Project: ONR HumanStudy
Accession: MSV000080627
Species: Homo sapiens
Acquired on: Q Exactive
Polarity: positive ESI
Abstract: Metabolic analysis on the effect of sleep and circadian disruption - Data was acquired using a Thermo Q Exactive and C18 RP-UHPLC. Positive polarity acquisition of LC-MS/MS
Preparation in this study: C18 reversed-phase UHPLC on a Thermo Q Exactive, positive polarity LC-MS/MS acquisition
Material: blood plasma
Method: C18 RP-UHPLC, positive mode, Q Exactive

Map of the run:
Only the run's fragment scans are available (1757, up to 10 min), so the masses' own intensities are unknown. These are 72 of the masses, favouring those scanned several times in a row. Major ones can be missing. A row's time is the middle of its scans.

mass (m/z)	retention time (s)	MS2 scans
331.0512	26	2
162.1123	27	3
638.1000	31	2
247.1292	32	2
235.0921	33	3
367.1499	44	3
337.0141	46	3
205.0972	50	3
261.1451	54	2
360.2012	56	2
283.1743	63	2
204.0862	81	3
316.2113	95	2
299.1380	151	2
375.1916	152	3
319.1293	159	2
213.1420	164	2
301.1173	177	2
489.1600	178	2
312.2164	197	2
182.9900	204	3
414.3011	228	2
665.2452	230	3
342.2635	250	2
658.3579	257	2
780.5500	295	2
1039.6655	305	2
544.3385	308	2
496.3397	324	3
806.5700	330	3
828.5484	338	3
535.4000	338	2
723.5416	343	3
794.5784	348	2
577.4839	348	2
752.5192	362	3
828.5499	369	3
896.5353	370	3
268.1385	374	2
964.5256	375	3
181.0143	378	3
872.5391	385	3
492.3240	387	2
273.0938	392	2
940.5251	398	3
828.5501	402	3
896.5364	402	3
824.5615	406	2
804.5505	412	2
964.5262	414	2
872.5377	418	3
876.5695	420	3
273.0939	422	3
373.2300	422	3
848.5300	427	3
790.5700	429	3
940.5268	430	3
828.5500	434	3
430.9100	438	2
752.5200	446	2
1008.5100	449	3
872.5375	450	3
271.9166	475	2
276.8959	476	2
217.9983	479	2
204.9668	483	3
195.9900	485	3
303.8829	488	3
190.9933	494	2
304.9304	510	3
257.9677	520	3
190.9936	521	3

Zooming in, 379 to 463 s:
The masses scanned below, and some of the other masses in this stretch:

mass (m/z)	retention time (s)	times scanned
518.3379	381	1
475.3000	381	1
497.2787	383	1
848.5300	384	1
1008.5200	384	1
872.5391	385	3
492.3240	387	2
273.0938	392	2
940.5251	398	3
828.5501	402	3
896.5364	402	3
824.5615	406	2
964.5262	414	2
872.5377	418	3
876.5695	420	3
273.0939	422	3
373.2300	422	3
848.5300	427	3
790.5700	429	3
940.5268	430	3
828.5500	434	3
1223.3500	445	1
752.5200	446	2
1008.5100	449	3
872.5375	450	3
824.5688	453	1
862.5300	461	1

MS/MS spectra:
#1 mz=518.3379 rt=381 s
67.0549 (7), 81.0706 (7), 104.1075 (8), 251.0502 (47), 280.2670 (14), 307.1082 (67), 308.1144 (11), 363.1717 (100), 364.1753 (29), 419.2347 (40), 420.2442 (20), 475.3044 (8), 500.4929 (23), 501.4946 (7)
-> Ion formula probably C30H49NO4P+. Confidence 0.70.
Assigned peaks:
  419.2347 C24H36O4P+ (loss of C6H13N)
  363.1717 C20H28O4P+
  307.1082 C16H20O4P+
  104.1075 C5H14NO+
  81.0706 C6H9+
  67.0549 C5H7+
Possible structures for C30H45O4P [M+NH4]+ (probability):
  0.18 C=COP(=O)(Oc1ccc(C(C)(C)C)cc1C(C)(C)C)Oc1ccc(C(C)(C)C)cc1C(C)(C)C (in silico)
  0.82 not listed

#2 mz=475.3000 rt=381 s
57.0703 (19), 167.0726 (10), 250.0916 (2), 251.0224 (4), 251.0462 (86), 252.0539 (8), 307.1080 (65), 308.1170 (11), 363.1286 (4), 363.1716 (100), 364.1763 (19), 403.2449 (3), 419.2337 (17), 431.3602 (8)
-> Likely formula C28H43O4P ([M+H]+, ion C28H44O4P+). Confidence 0.89. Likely class: Organic phosphoric acids and derivatives.
Assigned peaks:
  419.2337 C24H36O4P+ (loss of C4H8)
  363.1716 C20H28O4P+
  308.1170 C16H21O4P+•
  307.1080 C16H20O4P+
  251.0462 C12H12O4P+
  57.0703 C4H9+

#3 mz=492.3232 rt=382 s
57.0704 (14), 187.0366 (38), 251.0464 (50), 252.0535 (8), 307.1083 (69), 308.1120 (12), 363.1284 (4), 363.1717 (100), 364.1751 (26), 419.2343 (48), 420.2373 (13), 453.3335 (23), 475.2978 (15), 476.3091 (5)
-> [M+NH4]+ of C28H43O4P; best candidate, uncertain: bis(2,4-ditert-butylphenyl) hydrogen phosphate, CC(C)(C)c1ccc(OP(=O)(O)Oc2ccc(C(C)(C)C)cc2C(C)(C)C)c(C(C)(C)C)c1. Confidence 0.63. Likely class: Organic phosphoric acids and derivatives.
Assigned peaks:
  475.2978 C28H44O4P+ (loss of NH3)
  419.2343 C24H36O4P+ (loss of C4H11N)
  363.1717 C20H28O4P+
  307.1083 C16H20O4P+
  251.0464 C12H12O4P+
  57.0704 C4H9+
Possible structures for C28H43O4P [M+NH4]+ (probability):
  0.63 bis(2,4-ditert-butylphenyl) hydrogen phosphate, CC(C)(C)c1ccc(OP(=O)(O)Oc2ccc(C(C)(C)C)cc2C(C)(C)C)c(C(C)(C)C)c1
  0.04 bis(2,6-ditert-butylphenyl) hydrogen phosphate, CC(C)(C)c1cccc(C(C)(C)C)c1OP(=O)(O)Oc1c(C(C)(C)C)cccc1C(C)(C)C
  0.03 bis(3,5-ditert-butylphenyl) hydrogen phosphate, CC(C)(C)c1cc(OP(=O)(O)Oc2cc(C(C)(C)C)cc(C(C)(C)C)c2)cc(C(C)(C)C)c1
  0.30 not listed

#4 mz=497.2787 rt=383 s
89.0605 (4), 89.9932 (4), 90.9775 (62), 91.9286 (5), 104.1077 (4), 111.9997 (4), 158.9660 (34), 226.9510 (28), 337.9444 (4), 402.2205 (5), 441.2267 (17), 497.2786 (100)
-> Appears at about the same time as scan 3, and the two masses fit one molecule, C28H43O4P, as [M+NH4]+ there and [M+Na]+ here. The ion is then C28H43NaO4P+.

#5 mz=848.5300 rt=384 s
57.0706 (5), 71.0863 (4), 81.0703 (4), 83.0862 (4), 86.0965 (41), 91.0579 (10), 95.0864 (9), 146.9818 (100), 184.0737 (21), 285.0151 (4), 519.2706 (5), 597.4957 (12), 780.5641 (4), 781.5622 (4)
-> Small ions: 95.0864 C7H11+, 86.0965 C5H12N+, 57.0706 C4H9+. Formula: undetermined. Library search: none.

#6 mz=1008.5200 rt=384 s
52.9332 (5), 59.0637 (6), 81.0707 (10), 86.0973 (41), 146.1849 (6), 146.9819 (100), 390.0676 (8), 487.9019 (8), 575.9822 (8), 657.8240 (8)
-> Small ions: 86.0973 C5H12N+, 81.0707 C6H9+. Commonly read as 86.0973 (leucine or isoleucine immonium), though other structures fit. Formula: undetermined. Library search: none.

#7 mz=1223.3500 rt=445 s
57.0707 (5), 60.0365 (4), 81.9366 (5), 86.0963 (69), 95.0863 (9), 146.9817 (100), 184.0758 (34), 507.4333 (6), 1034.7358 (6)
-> Small ions: 95.0863 C7H11+, 86.0963 C5H12N+. Formula: undetermined. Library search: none.

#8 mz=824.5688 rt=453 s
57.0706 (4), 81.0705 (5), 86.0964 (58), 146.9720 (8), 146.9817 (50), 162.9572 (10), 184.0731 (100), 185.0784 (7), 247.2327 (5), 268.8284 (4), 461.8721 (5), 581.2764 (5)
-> Small ions: 86.0964 C5H12N+, 81.0705 C6H9+. Formula: undetermined. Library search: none.

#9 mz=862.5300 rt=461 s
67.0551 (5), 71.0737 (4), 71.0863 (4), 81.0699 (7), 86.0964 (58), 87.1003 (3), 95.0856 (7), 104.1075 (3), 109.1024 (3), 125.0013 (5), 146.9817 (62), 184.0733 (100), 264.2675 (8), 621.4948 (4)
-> Small ions: 95.0856 C7H11+, 86.0964 C5H12N+, 81.0699 C6H9+. Formula: undetermined. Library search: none.

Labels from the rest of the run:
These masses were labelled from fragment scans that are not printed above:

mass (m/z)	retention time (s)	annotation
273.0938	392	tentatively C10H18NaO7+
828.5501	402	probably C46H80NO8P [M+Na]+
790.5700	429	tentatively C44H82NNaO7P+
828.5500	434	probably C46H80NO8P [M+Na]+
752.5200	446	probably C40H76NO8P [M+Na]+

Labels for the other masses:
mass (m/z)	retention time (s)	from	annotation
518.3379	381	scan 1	tentatively C30H49NO4P+
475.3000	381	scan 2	probably C28H43O4P [M+H]+
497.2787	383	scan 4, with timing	probably [M+Na]+ of the molecule that gives 492.3240 (C28H43O4P), usually a lab contaminant
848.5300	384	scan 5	unassigned
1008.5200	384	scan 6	unassigned
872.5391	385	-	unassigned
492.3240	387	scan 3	tentatively bis(2,4-ditert-butylphenyl) hydrogen phosphate, C28H43O4P [M+NH4]+, usually a lab contaminant
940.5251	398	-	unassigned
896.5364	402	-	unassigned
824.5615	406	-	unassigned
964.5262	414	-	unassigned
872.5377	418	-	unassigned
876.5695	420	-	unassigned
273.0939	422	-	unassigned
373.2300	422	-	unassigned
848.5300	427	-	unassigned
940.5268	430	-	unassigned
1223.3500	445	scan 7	unassigned
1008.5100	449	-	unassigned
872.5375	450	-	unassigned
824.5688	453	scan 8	unassigned
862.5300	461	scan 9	unassigned

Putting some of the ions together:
- At 387 s, 2 masses probably come from one molecule, tentatively bis(2,4-ditert-butylphenyl) hydrogen phosphate (C28H43O4P), usually a lab contaminant: 492.3240 [M+NH4]+ and 497.2787 [M+Na]+.